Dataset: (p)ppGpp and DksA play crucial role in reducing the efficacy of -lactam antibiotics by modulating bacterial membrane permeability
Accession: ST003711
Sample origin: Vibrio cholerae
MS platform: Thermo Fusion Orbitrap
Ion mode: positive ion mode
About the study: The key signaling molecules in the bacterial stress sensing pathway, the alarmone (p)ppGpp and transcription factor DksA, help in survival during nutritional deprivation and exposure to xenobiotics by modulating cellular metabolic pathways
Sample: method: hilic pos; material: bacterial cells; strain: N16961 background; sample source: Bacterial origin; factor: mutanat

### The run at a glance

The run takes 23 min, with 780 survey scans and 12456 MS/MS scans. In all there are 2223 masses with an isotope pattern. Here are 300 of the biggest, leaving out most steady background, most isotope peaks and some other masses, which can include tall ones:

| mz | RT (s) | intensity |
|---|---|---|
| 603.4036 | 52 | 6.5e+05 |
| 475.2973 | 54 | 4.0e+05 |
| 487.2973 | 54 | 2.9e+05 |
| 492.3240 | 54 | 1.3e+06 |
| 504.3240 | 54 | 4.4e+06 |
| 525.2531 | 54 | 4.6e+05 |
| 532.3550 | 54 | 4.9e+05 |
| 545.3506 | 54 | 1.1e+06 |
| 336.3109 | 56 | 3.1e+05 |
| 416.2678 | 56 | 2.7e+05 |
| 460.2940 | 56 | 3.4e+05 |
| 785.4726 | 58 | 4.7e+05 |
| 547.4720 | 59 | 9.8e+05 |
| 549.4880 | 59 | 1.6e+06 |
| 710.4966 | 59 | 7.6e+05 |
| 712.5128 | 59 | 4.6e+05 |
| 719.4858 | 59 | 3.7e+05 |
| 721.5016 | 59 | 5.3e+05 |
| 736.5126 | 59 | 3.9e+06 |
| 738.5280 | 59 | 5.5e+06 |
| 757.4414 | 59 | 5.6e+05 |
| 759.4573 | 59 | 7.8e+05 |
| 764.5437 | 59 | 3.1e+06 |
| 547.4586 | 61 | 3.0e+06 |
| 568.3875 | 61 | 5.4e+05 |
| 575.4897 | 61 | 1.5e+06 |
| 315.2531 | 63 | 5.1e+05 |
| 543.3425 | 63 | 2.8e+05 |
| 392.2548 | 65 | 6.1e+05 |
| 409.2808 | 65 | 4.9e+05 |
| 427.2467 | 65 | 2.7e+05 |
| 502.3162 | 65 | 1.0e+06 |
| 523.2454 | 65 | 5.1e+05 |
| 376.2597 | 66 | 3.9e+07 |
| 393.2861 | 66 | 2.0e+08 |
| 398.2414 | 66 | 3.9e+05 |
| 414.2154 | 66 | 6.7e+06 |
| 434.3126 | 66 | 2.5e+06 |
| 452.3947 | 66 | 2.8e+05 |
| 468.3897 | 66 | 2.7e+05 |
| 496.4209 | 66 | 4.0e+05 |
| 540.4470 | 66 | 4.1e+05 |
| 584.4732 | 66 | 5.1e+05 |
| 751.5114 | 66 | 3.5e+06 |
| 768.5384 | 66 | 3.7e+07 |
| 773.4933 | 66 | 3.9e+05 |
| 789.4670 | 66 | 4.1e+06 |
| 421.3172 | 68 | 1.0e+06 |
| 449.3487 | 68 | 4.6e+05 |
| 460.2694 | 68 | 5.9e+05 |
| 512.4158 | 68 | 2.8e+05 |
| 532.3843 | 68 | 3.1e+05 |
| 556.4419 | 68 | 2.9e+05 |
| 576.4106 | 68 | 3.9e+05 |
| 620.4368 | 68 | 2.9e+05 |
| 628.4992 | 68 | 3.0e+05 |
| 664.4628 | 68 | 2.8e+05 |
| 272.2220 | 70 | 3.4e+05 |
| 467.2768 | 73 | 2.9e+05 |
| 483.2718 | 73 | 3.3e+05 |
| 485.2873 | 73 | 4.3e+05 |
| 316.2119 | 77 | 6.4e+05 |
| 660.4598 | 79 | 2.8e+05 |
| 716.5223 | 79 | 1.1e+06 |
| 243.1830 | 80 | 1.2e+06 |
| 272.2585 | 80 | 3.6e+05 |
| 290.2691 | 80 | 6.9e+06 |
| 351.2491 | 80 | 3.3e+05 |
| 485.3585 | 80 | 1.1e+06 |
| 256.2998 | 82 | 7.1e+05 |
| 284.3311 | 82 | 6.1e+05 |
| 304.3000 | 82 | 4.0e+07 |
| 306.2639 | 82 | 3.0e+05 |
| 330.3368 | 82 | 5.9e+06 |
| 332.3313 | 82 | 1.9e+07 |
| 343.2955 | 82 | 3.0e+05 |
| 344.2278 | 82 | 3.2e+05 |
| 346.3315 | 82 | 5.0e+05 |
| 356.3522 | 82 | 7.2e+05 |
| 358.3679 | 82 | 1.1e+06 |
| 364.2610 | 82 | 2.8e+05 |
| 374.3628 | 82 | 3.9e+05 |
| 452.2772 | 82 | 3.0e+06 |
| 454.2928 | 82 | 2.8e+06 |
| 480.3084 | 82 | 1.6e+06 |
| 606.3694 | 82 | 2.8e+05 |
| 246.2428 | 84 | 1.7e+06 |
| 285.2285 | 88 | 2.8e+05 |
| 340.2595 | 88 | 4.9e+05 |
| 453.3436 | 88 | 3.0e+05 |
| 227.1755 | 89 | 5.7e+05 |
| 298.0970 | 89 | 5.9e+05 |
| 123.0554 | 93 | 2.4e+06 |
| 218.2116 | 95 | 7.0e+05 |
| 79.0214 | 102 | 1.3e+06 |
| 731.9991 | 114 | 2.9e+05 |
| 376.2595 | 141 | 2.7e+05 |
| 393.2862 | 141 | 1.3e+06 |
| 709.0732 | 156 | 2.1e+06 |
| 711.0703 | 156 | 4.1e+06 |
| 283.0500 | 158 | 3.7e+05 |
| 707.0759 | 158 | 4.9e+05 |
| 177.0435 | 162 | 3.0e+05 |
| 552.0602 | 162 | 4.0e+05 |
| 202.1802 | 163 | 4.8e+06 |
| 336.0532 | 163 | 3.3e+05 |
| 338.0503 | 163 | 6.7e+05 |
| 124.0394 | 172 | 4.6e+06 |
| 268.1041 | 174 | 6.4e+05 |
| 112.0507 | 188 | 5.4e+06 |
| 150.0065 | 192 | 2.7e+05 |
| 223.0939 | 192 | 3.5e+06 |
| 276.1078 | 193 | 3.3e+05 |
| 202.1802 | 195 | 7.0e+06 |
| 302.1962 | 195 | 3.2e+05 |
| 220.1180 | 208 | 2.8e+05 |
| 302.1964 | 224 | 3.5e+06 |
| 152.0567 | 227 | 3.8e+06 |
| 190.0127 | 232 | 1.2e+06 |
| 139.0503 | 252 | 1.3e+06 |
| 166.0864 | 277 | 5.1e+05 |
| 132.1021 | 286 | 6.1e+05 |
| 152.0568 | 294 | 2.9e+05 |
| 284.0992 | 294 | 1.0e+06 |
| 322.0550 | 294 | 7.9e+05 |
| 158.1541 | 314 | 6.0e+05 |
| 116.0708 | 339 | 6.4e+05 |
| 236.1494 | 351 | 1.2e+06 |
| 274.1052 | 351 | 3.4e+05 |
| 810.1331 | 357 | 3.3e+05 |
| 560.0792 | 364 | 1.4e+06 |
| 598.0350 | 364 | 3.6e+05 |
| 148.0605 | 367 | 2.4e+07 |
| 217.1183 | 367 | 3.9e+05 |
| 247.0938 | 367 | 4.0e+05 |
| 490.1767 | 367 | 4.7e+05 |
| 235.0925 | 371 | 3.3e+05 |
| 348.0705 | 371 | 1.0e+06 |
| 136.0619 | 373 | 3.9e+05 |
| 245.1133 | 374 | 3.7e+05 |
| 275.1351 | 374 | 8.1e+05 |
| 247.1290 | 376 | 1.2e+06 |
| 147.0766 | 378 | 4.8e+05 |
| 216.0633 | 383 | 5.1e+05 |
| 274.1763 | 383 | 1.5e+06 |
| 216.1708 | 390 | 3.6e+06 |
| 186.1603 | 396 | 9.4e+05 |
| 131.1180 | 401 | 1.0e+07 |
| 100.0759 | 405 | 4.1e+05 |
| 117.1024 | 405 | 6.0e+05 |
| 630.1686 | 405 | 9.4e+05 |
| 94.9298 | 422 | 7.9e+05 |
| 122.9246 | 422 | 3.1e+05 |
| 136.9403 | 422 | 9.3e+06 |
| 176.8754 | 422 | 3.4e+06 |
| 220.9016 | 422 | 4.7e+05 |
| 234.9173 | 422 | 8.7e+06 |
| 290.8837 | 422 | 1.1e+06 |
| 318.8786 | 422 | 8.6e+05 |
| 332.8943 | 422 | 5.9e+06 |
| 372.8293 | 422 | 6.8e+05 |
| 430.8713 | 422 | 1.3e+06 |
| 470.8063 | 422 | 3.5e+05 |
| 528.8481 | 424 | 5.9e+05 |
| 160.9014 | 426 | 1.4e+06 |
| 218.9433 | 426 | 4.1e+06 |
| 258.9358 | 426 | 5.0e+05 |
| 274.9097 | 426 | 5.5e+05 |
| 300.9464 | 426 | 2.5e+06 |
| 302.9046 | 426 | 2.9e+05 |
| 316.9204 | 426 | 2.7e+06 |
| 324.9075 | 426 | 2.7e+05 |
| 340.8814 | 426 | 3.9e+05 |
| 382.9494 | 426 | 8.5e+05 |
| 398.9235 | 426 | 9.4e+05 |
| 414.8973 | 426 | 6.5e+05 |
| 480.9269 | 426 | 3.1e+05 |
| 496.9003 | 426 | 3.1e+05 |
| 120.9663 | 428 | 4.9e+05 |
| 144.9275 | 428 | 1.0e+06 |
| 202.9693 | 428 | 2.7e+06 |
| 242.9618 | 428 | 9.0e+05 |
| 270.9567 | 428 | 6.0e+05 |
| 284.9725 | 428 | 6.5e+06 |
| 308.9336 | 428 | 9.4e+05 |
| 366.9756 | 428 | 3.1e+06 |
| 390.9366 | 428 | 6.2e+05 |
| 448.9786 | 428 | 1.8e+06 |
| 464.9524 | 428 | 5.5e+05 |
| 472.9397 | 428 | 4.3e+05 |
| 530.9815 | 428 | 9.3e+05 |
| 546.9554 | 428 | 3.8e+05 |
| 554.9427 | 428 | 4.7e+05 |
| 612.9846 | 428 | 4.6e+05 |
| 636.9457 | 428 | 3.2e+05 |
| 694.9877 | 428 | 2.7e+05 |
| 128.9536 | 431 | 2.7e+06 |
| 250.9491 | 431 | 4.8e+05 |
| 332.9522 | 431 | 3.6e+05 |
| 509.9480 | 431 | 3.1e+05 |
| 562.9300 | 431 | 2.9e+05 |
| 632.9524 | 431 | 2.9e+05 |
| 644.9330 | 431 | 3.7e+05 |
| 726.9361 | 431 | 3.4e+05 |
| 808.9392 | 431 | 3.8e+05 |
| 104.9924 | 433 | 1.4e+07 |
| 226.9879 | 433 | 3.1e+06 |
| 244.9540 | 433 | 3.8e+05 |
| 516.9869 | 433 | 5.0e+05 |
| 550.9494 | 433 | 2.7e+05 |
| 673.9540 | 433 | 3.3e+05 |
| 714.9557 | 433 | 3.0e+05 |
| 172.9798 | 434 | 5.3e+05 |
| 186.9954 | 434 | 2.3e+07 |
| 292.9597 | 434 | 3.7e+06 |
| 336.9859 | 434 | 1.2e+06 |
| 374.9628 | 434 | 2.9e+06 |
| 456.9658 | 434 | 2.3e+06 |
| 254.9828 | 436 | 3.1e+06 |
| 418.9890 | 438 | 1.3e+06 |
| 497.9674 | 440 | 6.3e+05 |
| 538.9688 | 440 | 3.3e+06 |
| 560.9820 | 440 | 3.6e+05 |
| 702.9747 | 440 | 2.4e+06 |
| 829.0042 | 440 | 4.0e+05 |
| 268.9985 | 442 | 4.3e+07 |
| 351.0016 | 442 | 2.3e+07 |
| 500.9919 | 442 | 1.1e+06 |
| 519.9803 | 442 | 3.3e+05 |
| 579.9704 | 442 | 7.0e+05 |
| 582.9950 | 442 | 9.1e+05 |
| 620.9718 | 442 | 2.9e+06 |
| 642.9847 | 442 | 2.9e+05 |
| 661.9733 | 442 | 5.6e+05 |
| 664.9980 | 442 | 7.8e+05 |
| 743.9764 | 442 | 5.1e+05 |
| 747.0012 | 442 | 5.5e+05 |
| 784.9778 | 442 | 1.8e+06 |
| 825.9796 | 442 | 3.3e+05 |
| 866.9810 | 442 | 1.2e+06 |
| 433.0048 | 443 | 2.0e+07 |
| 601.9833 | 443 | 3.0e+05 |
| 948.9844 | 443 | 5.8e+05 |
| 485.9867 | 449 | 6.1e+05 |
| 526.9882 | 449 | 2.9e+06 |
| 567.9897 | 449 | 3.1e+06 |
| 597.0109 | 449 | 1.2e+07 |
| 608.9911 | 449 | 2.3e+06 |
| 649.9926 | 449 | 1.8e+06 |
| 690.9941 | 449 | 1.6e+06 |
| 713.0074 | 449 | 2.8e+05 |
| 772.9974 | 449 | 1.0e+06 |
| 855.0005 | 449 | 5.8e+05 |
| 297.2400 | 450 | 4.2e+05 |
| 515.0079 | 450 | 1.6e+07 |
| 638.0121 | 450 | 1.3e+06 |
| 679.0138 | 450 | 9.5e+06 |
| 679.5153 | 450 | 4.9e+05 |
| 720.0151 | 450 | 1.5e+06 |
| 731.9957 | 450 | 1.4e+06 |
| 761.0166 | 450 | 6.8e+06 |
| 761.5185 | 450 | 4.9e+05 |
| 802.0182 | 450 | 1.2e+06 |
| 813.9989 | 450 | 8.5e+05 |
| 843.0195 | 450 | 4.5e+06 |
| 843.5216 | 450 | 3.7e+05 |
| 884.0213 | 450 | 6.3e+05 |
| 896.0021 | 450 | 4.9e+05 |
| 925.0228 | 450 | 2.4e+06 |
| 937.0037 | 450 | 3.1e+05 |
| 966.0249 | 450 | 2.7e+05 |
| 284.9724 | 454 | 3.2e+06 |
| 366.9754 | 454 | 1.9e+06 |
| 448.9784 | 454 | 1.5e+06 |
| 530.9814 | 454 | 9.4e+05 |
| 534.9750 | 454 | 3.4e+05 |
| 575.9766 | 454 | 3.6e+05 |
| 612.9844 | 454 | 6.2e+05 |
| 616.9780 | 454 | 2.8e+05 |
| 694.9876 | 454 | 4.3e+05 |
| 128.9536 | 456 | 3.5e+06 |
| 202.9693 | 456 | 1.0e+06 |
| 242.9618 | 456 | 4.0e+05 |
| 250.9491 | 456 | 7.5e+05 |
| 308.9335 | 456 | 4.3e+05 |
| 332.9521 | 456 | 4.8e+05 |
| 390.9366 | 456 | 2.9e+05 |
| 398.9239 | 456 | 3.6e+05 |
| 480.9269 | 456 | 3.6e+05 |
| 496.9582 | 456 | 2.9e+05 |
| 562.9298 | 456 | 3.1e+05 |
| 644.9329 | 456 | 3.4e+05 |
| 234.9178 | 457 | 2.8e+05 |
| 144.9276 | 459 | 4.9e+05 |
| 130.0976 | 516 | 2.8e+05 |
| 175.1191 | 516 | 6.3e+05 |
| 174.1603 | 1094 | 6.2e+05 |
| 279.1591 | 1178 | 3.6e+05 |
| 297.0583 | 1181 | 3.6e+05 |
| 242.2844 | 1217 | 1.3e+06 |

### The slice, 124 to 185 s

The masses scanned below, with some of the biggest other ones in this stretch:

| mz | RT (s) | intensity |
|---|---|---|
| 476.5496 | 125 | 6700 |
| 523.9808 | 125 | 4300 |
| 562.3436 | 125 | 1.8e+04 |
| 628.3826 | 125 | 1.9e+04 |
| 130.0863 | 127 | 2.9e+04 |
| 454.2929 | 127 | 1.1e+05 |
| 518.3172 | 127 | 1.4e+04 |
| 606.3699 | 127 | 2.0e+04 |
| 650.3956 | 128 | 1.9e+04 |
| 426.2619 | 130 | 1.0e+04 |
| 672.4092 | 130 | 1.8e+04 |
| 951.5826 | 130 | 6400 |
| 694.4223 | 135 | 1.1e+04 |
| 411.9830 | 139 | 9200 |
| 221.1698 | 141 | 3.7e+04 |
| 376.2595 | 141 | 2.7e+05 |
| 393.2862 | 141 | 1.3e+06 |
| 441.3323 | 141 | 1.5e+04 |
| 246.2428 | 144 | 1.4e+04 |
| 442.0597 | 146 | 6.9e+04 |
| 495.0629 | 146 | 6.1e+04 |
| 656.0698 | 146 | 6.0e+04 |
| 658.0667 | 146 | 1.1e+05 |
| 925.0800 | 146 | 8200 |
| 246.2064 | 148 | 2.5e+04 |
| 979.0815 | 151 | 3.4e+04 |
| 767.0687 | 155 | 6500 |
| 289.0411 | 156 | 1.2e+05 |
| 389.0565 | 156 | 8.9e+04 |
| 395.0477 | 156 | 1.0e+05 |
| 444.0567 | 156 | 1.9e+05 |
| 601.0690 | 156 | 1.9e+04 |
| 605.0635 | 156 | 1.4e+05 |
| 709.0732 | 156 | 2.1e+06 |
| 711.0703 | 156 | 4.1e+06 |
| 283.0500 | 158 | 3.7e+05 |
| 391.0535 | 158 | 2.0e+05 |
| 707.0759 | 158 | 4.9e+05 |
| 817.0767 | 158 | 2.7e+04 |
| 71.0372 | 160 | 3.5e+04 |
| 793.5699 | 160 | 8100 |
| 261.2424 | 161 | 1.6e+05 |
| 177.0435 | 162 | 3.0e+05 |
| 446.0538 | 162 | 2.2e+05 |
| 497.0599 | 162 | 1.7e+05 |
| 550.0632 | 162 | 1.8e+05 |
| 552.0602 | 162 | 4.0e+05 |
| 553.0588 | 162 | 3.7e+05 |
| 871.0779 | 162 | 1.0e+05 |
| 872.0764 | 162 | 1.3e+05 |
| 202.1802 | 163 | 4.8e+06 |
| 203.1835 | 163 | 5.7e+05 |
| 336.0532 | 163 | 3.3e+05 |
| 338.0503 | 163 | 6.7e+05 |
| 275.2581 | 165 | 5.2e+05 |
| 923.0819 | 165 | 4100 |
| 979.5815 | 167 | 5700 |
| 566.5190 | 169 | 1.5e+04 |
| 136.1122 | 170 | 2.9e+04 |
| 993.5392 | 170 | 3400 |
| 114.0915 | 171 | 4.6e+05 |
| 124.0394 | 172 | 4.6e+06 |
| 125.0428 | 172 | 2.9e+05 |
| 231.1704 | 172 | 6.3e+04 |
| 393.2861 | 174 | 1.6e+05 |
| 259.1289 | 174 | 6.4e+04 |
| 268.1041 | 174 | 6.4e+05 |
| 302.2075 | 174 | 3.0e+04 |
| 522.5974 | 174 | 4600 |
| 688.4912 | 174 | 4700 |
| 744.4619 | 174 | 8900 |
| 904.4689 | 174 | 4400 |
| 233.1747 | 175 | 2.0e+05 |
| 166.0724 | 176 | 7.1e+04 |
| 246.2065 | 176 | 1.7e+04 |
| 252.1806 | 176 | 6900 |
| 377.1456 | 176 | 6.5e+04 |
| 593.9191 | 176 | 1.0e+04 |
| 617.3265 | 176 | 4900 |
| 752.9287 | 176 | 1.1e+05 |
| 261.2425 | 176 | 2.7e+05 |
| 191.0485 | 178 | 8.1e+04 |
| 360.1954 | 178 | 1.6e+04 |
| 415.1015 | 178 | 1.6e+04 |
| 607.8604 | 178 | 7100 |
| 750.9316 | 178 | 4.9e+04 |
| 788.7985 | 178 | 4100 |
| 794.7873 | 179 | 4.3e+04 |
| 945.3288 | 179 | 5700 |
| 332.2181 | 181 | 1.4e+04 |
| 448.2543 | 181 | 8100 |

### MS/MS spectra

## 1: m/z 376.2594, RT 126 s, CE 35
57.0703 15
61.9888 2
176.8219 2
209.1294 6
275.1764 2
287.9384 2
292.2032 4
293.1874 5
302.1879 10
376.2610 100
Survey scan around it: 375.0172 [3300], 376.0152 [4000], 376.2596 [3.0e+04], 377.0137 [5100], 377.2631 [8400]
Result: Likely CC(C)(C)C(=O)Nc1cc(NC(=O)C(C)(C)C)cc(NC(=O)C(C)(C)C)c1 (C21H33N3O3, [M+H]+). Confidence 0.72. Likely class: Benzene and substituted derivatives.
Fragment ions:
57.0703: C4H9+ (*C(C)(C)C)
209.1294: C11H17N2O2+
275.1764: C16H23N2O2+ (*c1cc(NC(=O)C(C)(C)C)cc(NC(=O)C(C)(C)C)c1)
292.2032: C16H26N3O2+ (*Nc1cc(NC(=O)C(C)(C)C)cc(NC(=O)C(C)(C)C)c1)
293.1874: C16H25N2O3+
302.1879: C17H24N3O2+
376.2610: precursor
Ranked candidates for C21H33N3O3 [M+H]+:
CC(C)(C)C(=O)Nc1cc(NC(=O)C(C)(C)C)cc(NC(=O)C(C)(C)C)c1, p=0.72
something else, p=0.28

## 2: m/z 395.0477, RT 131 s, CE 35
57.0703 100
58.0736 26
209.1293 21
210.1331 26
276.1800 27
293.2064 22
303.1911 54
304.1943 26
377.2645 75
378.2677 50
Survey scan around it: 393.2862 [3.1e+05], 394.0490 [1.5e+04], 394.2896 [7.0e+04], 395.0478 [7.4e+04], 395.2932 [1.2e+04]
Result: Unassigned.

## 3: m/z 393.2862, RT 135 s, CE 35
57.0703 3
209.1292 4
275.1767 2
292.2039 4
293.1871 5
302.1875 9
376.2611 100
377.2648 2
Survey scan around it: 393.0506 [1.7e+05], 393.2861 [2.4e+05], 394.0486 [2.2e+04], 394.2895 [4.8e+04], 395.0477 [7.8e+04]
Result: Appears at about the same time as scan 1, and together they fit one molecule, C21H33N3O3, as [M+H]+ there and [M+NH4]+ here. [M+NH4]+ of C21H33N3O3; best candidate, uncertain: CC(C)(C)C(=O)Nc1cc(NC(=O)C(C)(C)C)cc(NC(=O)C(C)(C)C)c1. Confidence 0.66. Likely class: Benzene and substituted derivatives.
Fragment ions:
209.1292: C11H17N2O2+
293.1871: C16H25N2O3+
376.2611: C21H34N3O3+
Ranked candidates for C21H33N3O3 [M+NH4]+:
CC(C)(C)C(=O)Nc1cc(NC(=O)C(C)(C)C)cc(NC(=O)C(C)(C)C)c1, p=0.66
N-[3,5-bis(2-methylbutanoylamino)phenyl]-2-methylbutanamide, CCC(C)C(=O)Nc1cc(NC(=O)C(C)CC)cc(NC(=O)C(C)CC)c1, p=0.05
something else, p=0.29

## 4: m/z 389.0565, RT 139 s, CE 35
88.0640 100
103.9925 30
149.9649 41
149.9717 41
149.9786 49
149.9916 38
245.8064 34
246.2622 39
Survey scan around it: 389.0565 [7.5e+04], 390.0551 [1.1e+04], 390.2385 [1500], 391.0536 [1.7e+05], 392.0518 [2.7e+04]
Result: [M+K]+ of C16H18N2O5S; a weak lead is penicillin v, CC1(C)SC2C(NC(=O)COc3ccccc3)C(=O)N2C1C(=O)O or something close to it. Confidence 0.53.
Fragment ions:
149.9717: C5H3KO3+•
149.9786: C5H5KNS+

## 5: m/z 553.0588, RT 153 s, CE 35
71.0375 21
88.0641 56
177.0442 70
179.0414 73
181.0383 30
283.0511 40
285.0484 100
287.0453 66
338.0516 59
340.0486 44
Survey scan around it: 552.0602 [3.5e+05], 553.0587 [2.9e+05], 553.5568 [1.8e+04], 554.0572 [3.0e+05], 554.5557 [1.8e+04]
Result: Unknown.

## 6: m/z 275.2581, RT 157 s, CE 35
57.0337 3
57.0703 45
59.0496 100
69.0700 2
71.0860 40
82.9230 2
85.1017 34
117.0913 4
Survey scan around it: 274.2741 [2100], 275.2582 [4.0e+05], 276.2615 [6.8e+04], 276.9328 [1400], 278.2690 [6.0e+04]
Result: Likely formula C16H34O3 ([M+H]+, ion C16H35O3+). Confidence 0.99.
Fragment ions:
57.0703: C4H9+
59.0496: C3H7O+
71.0860: C5H11+
85.1017: C6H13+
117.0913: C6H13O2+
Ranked candidates for C16H34O3 [M+H]+:
1-(1-decoxypropan-2-yloxy)propan-2-ol, CCCCCCCCCCOCC(C)OCC(C)O, p=0.11
CC(C)CCCC(C)CCOCC(C)OCC(C)O (in silico), p=0.08
something else, p=0.81

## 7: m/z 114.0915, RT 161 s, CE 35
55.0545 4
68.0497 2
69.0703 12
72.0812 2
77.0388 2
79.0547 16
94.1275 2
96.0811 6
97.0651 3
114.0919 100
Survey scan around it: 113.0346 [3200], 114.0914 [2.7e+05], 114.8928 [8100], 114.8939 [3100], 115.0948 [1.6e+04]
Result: Composition C6H12NO+; not identified further. Confidence 1.00.
Fragment ions:
55.0545: C4H7+
68.0497: C4H6N+
69.0703: C5H9+
72.0812: C4H10N+
79.0547: C6H7+
96.0811: C6H10N+
97.0651: C6H9O+
114.0919: precursor

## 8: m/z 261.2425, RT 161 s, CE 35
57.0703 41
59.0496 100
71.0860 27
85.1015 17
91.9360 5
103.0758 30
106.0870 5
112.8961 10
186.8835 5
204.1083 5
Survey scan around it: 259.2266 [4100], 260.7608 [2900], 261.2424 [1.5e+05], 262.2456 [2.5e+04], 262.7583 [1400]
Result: Likely formula C15H32O3 ([M+H]+, ion C15H33O3+). Confidence 0.97. Likely class: Organooxygen compounds.
Fragment ions:
57.0703: C4H9+
59.0496: C3H7O+
71.0860: C5H11+
85.1015: C6H13+
103.0758: C5H11O2+
Ranked candidates for C15H32O3 [M+H]+:
1-[2-(2-methoxyethoxy)ethoxy]decane, CCCCCCCCCCOCCOCCOC, p=0.45
something else, p=0.55

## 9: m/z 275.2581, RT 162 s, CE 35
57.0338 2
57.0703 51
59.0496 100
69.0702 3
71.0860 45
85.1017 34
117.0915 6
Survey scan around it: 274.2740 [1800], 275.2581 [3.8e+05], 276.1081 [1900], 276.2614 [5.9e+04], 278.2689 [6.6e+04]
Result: Likely formula C16H34O3 ([M+H]+, ion C16H35O3+). Confidence 0.99.
Fragment ions:
57.0703: C4H9+
59.0496: C3H7O+
71.0860: C5H11+
85.1017: C6H13+
117.0915: C6H13O2+
Ranked candidates for C16H34O3 [M+H]+:
1-(1-decoxypropan-2-yloxy)propan-2-ol, CCCCCCCCCCOCC(C)OCC(C)O, p=0.11
CC(C)CCCC(C)CCOCC(C)OCC(C)O (in silico), p=0.08
something else, p=0.81

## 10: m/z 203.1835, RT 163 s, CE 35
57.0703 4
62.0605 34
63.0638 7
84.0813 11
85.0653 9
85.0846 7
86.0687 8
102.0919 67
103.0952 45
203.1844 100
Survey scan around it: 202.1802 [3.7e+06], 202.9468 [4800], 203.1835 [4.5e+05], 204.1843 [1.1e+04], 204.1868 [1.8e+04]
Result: Composition C11H24NO2+; not identified further. Confidence 0.98. Likely class: Piperidines. The selected precursor is its M+1 isotope peak.

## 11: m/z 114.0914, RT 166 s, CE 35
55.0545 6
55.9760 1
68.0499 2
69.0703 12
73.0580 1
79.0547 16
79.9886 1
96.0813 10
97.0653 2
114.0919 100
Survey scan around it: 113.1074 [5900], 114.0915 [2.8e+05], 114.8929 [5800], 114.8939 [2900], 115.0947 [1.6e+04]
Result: Composition C6H12NO+; not identified further. Confidence 1.00.
Fragment ions:
55.0545: C4H7+
68.0499: C4H6N+
69.0703: C5H9+
79.0547: C6H7+
96.0813: C6H10N+
97.0653: C6H9O+
114.0919: precursor

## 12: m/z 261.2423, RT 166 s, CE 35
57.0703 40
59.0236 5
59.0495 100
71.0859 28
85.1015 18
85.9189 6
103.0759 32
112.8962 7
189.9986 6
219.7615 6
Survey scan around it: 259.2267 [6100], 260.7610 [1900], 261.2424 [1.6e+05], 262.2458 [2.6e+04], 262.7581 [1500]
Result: Likely formula C15H32O3 ([M+H]+, ion C15H33O3+). Confidence 0.97. Likely class: Organooxygen compounds.
Fragment ions:
57.0703: C4H9+
59.0495: C3H7O+
71.0859: C5H11+
85.1015: C6H13+
103.0759: C5H11O2+
Ranked candidates for C15H32O3 [M+H]+:
1-[2-(2-methoxyethoxy)ethoxy]decane, CCCCCCCCCCOCCOCCOC, p=0.45
something else, p=0.55

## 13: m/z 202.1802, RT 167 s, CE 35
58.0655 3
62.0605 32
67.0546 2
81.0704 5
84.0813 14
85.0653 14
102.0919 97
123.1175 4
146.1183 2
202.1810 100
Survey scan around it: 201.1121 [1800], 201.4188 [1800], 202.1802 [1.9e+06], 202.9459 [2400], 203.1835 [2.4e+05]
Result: Neutral formula C11H23NO2 ([M+H]+); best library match 4-Hydroxy-1-(2-hydroxyethyl)-2,2,6,6-tetramethylpiperidine, SMILES CC1(C)CC(O)CC(C)(C)N1CCO. Regioisomers cannot be ruled out by MS2.
Fragment ions:
58.0655: C3H8N+
62.0605: C2H8NO+
67.0546: C5H7+
81.0704: C6H9+
84.0813: C5H10N+ tetrahydropyridinium (piperidine type)
85.0653: C5H9O+
102.0919: C5H12NO+
123.1175: C9H15+
146.1183: C7H16NO2+
202.1810: precursor

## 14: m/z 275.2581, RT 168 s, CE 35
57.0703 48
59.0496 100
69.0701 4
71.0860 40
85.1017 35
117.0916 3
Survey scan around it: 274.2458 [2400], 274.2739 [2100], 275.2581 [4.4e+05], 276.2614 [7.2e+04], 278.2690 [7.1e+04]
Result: Likely formula C16H34O3 ([M+H]+, ion C16H35O3+). Confidence 0.99.
Fragment ions:
57.0703: C4H9+
59.0496: C3H7O+
71.0860: C5H11+
85.1017: C6H13+
Ranked candidates for C16H34O3 [M+H]+:
1-(1-decoxypropan-2-yloxy)propan-2-ol, CCCCCCCCCCOCC(C)OCC(C)O, p=0.11
CC(C)CCCC(C)CCOCC(C)OCC(C)O (in silico), p=0.08
something else, p=0.81

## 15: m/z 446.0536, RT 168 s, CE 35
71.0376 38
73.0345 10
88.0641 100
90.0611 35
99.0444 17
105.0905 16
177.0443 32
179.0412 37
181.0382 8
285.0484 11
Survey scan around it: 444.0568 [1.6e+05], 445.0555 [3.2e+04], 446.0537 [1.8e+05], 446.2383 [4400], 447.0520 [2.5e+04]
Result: Unassigned.

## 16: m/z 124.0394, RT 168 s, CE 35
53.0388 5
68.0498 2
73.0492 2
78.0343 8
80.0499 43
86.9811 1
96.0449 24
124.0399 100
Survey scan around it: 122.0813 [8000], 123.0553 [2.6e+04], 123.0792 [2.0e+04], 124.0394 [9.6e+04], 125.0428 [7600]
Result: Neutral formula C6H5NO2 ([M+H]+); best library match nicotinic acid, SMILES O=C(O)c1cccnc1. The isomer Isonicotinic acid (O=C(O)c1ccncc1) fits about as well. Belongs to Organoheterocyclic compounds > Pyridines and derivatives.
Fragment ions:
53.0388: C4H5+
68.0498: C4H6N+
78.0343: C5H4N+
80.0499: C5H6N+
96.0449: C5H6NO+
124.0399: precursor

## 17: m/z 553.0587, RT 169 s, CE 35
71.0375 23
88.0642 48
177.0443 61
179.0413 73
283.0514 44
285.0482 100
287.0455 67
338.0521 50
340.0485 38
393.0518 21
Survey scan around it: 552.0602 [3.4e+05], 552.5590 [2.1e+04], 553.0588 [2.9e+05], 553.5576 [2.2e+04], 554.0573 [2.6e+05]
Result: Unknown.

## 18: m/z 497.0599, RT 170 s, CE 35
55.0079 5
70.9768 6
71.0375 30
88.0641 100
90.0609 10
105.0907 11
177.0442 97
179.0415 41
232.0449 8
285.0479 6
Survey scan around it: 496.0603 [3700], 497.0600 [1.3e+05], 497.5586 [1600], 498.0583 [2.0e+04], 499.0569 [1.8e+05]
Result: Formula only (level 4): ion C20H11F2N8O4S+; adduct uncertain.
Fragment ions:
70.9768: HF2S+

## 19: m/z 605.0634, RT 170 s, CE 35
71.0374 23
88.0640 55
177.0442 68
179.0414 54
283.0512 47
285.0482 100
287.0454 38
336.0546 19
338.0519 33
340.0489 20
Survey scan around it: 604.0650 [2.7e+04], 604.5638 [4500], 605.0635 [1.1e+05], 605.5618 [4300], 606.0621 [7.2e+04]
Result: Unassigned.

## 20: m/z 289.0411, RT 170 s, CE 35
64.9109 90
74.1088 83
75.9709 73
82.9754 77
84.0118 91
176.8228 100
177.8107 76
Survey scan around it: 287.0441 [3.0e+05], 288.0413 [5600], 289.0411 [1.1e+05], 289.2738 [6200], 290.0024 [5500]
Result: Likely inorganic or metal-containing ion. Confidence 0.65.

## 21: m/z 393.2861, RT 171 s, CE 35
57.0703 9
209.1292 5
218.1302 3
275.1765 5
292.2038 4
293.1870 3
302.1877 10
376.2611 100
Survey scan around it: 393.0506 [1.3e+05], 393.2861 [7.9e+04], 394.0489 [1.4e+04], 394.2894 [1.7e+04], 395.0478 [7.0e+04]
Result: [M+NH4]+ of C21H33N3O3; best candidate, uncertain: CC(C)(C)C(=O)Nc1cc(NC(=O)C(C)(C)C)cc(NC(=O)C(C)(C)C)c1. Confidence 0.66. Likely class: Benzene and substituted derivatives. The spectrum may be mixed.
Fragment ions:
57.0703: C4H9+
209.1292: C11H17N2O2+
275.1765: C16H23N2O2+
292.2038: C16H26N3O2+
376.2611: C21H34N3O3+
Ranked candidates for C21H33N3O3 [M+NH4]+:
CC(C)(C)C(=O)Nc1cc(NC(=O)C(C)(C)C)cc(NC(=O)C(C)(C)C)c1, p=0.66
N-[3,5-bis(2-methylbutanoylamino)phenyl]-2-methylbutanamide, CCC(C)C(=O)Nc1cc(NC(=O)C(C)CC)cc(NC(=O)C(C)CC)c1, p=0.05
something else, p=0.29

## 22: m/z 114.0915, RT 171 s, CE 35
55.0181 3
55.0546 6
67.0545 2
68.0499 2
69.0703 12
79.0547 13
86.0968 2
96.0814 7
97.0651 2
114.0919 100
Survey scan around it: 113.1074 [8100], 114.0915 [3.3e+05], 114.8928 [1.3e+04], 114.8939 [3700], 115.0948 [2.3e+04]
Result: Composition C6H12NO+; not identified further. Confidence 1.00.
Fragment ions:
55.0181: C3H3O+
55.0546: C4H7+
67.0545: C5H7+
68.0499: C4H6N+
69.0703: C5H9+
79.0547: C6H7+
86.0968: C5H12N+
96.0814: C6H10N+
97.0651: C6H9O+
114.0919: precursor

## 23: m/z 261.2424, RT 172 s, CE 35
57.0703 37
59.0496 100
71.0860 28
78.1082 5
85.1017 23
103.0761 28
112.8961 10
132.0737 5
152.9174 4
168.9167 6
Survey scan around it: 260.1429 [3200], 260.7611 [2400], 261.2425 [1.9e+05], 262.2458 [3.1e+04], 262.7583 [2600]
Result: Likely formula C15H32O3 ([M+H]+, ion C15H33O3+). Confidence 0.97. Likely class: Organooxygen compounds.
Fragment ions:
57.0703: C4H9+
59.0496: C3H7O+
71.0860: C5H11+
85.1017: C6H13+
103.0761: C5H11O2+
Ranked candidates for C15H32O3 [M+H]+:
1-[2-(2-methoxyethoxy)ethoxy]decane, CCCCCCCCCCOCCOCCOC, p=0.45
something else, p=0.55

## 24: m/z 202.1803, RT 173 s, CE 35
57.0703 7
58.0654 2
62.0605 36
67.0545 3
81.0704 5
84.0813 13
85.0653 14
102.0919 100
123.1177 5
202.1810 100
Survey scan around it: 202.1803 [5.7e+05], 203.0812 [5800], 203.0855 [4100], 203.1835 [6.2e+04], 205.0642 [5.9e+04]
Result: [M+H]+ of 4-Hydroxy-1-(2-hydroxyethyl)-2,2,6,6-tetramethylpiperidine (C11H23NO2); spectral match. CC1(C)CC(O)CC(C)(C)N1CCO.
Fragment ions:
57.0703: C4H9+
58.0654: C3H8N+
62.0605: C2H8NO+
67.0545: C5H7+
81.0704: C6H9+
84.0813: C5H10N+ tetrahydropyridinium (piperidine type)
85.0653: C5H9O+
102.0919: C5H12NO+
123.1177: C9H15+
202.1810: precursor

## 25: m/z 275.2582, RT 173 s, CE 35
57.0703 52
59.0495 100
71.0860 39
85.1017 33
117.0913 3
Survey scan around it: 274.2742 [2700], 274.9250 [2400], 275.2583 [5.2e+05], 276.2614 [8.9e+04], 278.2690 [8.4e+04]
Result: Likely formula C16H34O3 ([M+H]+, ion C16H35O3+). Confidence 0.99.
Fragment ions:
57.0703: C4H9+
59.0495: C3H7O+
71.0860: C5H11+
85.1017: C6H13+
Ranked candidates for C16H34O3 [M+H]+:
1-(1-decoxypropan-2-yloxy)propan-2-ol, CCCCCCCCCCOCC(C)OCC(C)O, p=0.11
CC(C)CCCC(C)CCOCC(C)OCC(C)O (in silico), p=0.08
something else, p=0.81

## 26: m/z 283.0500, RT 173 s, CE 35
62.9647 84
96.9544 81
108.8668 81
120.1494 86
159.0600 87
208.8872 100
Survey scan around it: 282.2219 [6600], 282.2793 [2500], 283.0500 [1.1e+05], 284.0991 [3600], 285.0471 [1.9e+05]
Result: Likely inorganic or metal-containing ion. Confidence 0.65.

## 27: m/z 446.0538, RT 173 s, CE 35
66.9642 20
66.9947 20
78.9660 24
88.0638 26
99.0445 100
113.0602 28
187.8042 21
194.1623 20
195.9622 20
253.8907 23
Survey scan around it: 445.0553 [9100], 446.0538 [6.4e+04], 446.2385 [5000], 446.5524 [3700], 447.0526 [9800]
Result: Unknown.

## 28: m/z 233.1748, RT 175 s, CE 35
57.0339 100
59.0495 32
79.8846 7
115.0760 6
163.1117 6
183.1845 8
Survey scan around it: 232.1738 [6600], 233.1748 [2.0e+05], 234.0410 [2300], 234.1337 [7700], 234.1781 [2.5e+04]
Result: Composition C12H25O4+; not identified further. Confidence 0.98.
Fragment ions:
57.0339: C3H5O+
59.0495: C3H7O+
115.0760: C6H11O2+
163.1117: C11H15O+
Ranked candidates:
C=CCOCC(C)OCC(C)OCC(C)O as [M+H]+, p=0.05
Tetrapropylene glycol, CC(O)COC(C)COC(C)COC(C)CO as [M+H-H2O]+, p=0.05
something else, p=0.90

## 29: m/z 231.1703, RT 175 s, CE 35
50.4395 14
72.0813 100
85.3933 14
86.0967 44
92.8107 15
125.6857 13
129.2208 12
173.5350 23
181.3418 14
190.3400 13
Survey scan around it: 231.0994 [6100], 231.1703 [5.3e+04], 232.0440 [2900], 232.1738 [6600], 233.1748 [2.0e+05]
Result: Composition C11H23N2O3+; not identified further. Some main peaks are unassigned, so the spectrum may be mixed.

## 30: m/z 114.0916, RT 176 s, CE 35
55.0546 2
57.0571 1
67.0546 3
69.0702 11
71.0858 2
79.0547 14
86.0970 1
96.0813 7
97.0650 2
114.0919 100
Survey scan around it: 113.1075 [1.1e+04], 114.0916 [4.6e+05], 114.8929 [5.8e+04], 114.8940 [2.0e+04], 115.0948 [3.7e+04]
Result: Composition C6H12NO+; not identified further. Confidence 1.00.
Fragment ions:
55.0546: C4H7+
67.0546: C5H7+
69.0702: C5H9+
71.0858: C5H11+
79.0547: C6H7+
86.0970: C5H12N+
96.0813: C6H10N+
97.0650: C6H9O+
114.0919: precursor

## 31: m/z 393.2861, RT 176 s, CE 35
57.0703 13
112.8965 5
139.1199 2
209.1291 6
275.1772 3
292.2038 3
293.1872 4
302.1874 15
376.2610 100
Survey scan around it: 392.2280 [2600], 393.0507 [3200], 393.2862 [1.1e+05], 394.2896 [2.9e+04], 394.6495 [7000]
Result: [M+NH4]+ of C21H33N3O3; a weak lead is CC(C)(C)C(=O)Nc1cc(NC(=O)C(C)(C)C)cc(NC(=O)C(C)(C)C)c1 or something close to it. Confidence 0.51. Likely class: Benzene and substituted derivatives.
Fragment ions:
57.0703: C4H9+
209.1291: C11H17N2O2+
293.1872: C16H25N2O3+
376.2610: C21H34N3O3+
Ranked candidates for C21H33N3O3 [M+NH4]+:
CC(C)(C)C(=O)Nc1cc(NC(=O)C(C)(C)C)cc(NC(=O)C(C)(C)C)c1, p=0.36
something else, p=0.64

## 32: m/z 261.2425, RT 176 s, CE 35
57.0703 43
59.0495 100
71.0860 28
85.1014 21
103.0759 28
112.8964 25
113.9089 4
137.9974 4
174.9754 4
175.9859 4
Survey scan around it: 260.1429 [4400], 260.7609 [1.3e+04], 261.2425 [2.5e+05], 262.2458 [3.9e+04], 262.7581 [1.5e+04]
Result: Likely formula C15H32O3 ([M+H]+, ion C15H33O3+). Confidence 0.97. Likely class: Organooxygen compounds.
Fragment ions:
57.0703: C4H9+
59.0495: C3H7O+
71.0860: C5H11+
85.1014: C6H13+
103.0759: C5H11O2+
Ranked candidates for C15H32O3 [M+H]+:
1-[2-(2-methoxyethoxy)ethoxy]decane, CCCCCCCCCCOCCOCCOC, p=0.45
something else, p=0.55

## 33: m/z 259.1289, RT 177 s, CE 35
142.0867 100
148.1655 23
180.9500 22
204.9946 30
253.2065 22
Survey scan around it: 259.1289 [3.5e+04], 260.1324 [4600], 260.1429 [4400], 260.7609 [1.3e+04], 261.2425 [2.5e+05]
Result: Ion formula probably C11H19N2O5+. Confidence 0.89. Likely class: Carboxylic acids and derivatives.
Fragment ions:
142.0867: C7H12NO2+

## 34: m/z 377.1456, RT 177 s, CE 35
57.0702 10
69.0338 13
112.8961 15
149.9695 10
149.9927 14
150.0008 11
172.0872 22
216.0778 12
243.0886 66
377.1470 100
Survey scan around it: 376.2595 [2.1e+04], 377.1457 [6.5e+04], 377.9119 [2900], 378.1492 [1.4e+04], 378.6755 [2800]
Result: [M+H]+ of C17H20N4O6; best candidate, uncertain: Riboflavin, Cc1cc2nc3c(=O)[nH]c(=O)nc-3n(CC(O)C(O)C(O)CO)c2cc1C. Confidence 0.56. Likely class: Pteridines and derivatives.
Fragment ions:
57.0702: C4H9+
69.0338: C4H5O+
172.0872: C10H10N3+
216.0778: C11H10N3O2+
243.0886: C12H11N4O2+
377.1470: precursor
Ranked candidates for C17H20N4O6 [M+H]+:
Riboflavin, Cc1cc2nc3c(=O)[nH]c(=O)nc-3n(CC(O)C(O)C(O)CO)c2cc1C, p=0.56
Cc1ccc2c(nc3c(=O)[nH]c(=O)nc-3n2CC(O)C(O)C(O)CO)c1C, p=0.07
something else, p=0.37

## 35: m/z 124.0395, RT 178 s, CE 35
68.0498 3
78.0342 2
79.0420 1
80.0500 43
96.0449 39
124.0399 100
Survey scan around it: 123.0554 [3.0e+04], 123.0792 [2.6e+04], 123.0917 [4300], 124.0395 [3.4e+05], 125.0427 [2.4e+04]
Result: [M+H]+ of C6H5NO2; probably nicotinic acid, O=C(O)c1cccnc1 or a near isomer. Confidence 0.75. Likely class: Pyridines and derivatives.
Fragment ions:
68.0498: C4H6N+
80.0500: C5H6N+
96.0449: C5H6NO+
124.0399: precursor
Ranked candidates for C6H5NO2 [M+H]+:
nicotinic acid, O=C(O)c1cccnc1, p=0.48
Isonicotinic acid, O=C(O)c1ccncc1, p=0.07
1,4-dihydrofuro[3,4-b]pyrrol-6-one, O=C1OCc2cc[nH]c21, p=0.03
something else, p=0.42

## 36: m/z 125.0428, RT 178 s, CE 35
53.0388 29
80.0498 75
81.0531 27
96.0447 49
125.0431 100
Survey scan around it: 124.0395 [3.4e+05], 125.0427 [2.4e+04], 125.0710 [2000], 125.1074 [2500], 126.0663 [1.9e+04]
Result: Likely nicotinic acid, O=C(O)c1cccnc1 (C6H5NO2, [M+H]+). Confidence 0.70. Likely class: Pyridines and derivatives. The selected precursor is its M+1 isotope peak.

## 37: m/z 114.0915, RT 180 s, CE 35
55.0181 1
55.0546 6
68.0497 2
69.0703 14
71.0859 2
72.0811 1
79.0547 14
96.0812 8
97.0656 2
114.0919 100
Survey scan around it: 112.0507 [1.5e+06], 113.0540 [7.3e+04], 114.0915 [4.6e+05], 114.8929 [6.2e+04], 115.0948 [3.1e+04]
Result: Composition C6H12NO+; not identified further. Confidence 1.00.
Fragment ions:
55.0181: C3H3O+
55.0546: C4H7+
68.0497: C4H6N+
69.0703: C5H9+
71.0859: C5H11+
72.0811: C4H10N+
79.0547: C6H7+
96.0812: C6H10N+
97.0656: C6H9O+
114.0919: precursor

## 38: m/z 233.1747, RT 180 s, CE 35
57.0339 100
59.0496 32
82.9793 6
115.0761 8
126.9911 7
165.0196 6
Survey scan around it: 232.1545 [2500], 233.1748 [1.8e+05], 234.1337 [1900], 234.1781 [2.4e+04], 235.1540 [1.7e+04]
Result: Composition C12H25O4+; not identified further. Confidence 0.98.
Fragment ions:
57.0339: C3H5O+
59.0496: C3H7O+
115.0761: C6H11O2+
Ranked candidates:
C=CCOCC(C)OCC(C)OCC(C)O as [M+H]+, p=0.05
Tetrapropylene glycol, CC(O)COC(C)COC(C)COC(C)CO as [M+H-H2O]+, p=0.05
something else, p=0.90

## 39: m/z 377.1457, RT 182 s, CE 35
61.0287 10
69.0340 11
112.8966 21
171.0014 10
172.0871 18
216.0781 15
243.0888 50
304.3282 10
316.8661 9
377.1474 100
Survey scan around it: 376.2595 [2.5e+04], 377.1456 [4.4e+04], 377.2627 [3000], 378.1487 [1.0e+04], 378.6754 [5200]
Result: [M+H]+ of C17H20N4O6; best candidate, uncertain: Riboflavin, Cc1cc2nc3c(=O)[nH]c(=O)nc-3n(CC(O)C(O)C(O)CO)c2cc1C. Confidence 0.56. Likely class: Pteridines and derivatives.
Fragment ions:
61.0287: C2H5O2+
69.0340: C4H5O+
172.0871: C10H10N3+
216.0781: C11H10N3O2+
243.0888: C12H11N4O2+
377.1474: precursor
Ranked candidates for C17H20N4O6 [M+H]+:
Riboflavin, Cc1cc2nc3c(=O)[nH]c(=O)nc-3n(CC(O)C(O)C(O)CO)c2cc1C, p=0.56
Cc1ccc2c(nc3c(=O)[nH]c(=O)nc-3n2CC(O)C(O)C(O)CO)c1C, p=0.07
something else, p=0.37

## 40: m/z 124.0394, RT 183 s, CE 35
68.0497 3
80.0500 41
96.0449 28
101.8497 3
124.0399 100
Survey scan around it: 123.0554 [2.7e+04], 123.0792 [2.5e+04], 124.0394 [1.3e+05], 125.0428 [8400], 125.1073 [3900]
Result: [M+H]+ of C6H5NO2; probably nicotinic acid, O=C(O)c1cccnc1 or a near isomer. Confidence 0.74. Likely class: Pyridines and derivatives.
Fragment ions:
68.0497: C4H6N+
80.0500: C5H6N+
96.0449: C5H6NO+
124.0399: precursor
Ranked candidates for C6H5NO2 [M+H]+:
nicotinic acid, O=C(O)c1cccnc1, p=0.47
Isonicotinic acid, O=C(O)c1ccncc1, p=0.07
1,4-dihydrofuro[3,4-b]pyrrol-6-one, O=C1OCc2cc[nH]c21, p=0.03
something else, p=0.43

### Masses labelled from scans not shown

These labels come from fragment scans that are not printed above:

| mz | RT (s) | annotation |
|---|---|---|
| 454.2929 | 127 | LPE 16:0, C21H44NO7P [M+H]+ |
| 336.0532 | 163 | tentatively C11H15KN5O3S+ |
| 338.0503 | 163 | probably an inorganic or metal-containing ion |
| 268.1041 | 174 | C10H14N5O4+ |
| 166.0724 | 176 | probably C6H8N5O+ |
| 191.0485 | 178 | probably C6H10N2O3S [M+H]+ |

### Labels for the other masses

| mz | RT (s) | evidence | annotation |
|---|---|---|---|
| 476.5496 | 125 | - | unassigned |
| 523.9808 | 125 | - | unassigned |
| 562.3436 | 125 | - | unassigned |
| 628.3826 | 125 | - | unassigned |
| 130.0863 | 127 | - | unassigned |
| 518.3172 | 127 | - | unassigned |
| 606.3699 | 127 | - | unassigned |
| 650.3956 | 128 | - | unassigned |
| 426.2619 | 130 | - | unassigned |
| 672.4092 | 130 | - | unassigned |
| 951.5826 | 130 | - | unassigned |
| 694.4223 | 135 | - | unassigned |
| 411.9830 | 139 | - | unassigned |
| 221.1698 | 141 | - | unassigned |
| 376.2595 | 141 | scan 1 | likely CC(C)(C)C(=O)Nc1cc(NC(=O)C(C)(C)C)cc(NC(=O)C(C)(C)C)c1, C21H33N3O3 [M+H]+, usually a lab contaminant |
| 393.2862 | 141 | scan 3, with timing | probably [M+NH4]+ of the molecule that gives 376.2595 (C21H33N3O3), usually a lab contaminant |
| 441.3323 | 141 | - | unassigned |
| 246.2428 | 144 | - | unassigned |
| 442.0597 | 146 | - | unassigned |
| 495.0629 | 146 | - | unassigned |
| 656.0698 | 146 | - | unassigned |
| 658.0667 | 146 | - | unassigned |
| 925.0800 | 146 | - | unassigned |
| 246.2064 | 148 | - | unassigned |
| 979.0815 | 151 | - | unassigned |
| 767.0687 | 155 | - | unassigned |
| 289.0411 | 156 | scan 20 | probably an inorganic or metal-containing ion |
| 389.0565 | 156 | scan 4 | tentatively penicillin v or an isomer, C16H18N2O5S [M+K]+ |
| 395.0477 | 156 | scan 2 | unassigned |
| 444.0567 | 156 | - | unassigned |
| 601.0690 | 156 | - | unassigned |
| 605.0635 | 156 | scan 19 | unassigned |
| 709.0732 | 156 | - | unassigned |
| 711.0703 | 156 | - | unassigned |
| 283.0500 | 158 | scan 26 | probably an inorganic or metal-containing ion |
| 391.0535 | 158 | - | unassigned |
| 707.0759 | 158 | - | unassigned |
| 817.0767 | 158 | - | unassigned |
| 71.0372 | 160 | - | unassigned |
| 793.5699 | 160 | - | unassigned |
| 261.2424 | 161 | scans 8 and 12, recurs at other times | probably C15H32O3 [M+H]+ (perhaps background, or a peak's tail) |
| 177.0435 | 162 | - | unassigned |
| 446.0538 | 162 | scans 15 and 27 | unassigned |
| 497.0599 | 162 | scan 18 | C20H11F2N8O4S+ |
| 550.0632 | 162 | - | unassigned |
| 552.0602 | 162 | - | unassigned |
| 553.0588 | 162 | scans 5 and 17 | unassigned |
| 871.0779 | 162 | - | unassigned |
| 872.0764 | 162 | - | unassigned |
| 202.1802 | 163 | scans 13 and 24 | putatively 4-Hydroxy-1-(2-hydroxyethyl)-2,2,6,6-tetramethylpiperidine, C11H23NO2 [M+H]+, usually a lab contaminant |
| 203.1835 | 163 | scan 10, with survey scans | probably an isotope peak of 202.1802 |
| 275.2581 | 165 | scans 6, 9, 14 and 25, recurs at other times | probably C16H34O3 [M+H]+ (perhaps background, or a peak's tail) |
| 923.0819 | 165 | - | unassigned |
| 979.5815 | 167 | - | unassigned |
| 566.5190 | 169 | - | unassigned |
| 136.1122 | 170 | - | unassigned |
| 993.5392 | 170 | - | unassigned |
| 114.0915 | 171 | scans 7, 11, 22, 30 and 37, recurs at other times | C6H12NO+ (perhaps background, or a peak's tail) |
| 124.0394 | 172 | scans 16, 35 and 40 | putatively nicotinic acid or an isomer, C6H5NO2 [M+H]+ |
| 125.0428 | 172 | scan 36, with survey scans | probably an isotope peak of 124.0394 |
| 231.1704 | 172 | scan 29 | probably C11H23N2O3+ (the spectrum may be mixed) |
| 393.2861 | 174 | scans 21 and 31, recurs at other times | tentatively CC(C)(C)C(=O)Nc1cc(NC(=O)C(C)(C)C)cc(NC(=O)C(C)(C)C)c1, C21H33N3O3 [M+NH4]+ (the spectrum may be mixed), usually a lab contaminant (perhaps background, or a peak's tail) |
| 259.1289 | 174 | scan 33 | tentatively C11H19N2O5+ |
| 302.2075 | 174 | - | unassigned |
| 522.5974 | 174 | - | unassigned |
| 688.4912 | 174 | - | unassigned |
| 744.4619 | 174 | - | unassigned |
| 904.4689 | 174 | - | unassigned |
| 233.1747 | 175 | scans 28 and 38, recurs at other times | C12H25O4+ (perhaps background, or a peak's tail) |
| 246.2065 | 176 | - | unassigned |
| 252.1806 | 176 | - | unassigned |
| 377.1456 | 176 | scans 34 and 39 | tentatively Riboflavin, C17H20N4O6 [M+H]+ |
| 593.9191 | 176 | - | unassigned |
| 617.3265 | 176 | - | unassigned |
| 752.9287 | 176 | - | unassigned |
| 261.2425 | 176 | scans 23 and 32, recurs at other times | probably C15H32O3 [M+H]+ (perhaps background, or a peak's tail) |
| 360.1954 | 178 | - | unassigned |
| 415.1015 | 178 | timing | probably [M+K]+ of the molecule that gives 377.1456 (tentatively Riboflavin) |
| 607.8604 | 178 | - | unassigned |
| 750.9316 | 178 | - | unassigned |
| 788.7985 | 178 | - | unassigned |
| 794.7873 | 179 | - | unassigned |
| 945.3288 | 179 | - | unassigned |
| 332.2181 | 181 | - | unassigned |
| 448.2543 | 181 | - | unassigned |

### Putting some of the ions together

- At 141 s, 2 masses probably come from one molecule, likely CC(C)(C)C(=O)Nc1cc(NC(=O)C(C)(C)C)cc(NC(=O)C(C)(C)C)c1 (C21H33N3O3), usually a lab contaminant: 376.2595 [M+H]+ and 393.2862 [M+NH4]+.
- At 176 s, 2 masses probably come from one molecule, tentatively Riboflavin (C17H20N4O6): 377.1456 [M+H]+ and 415.1015 [M+K]+.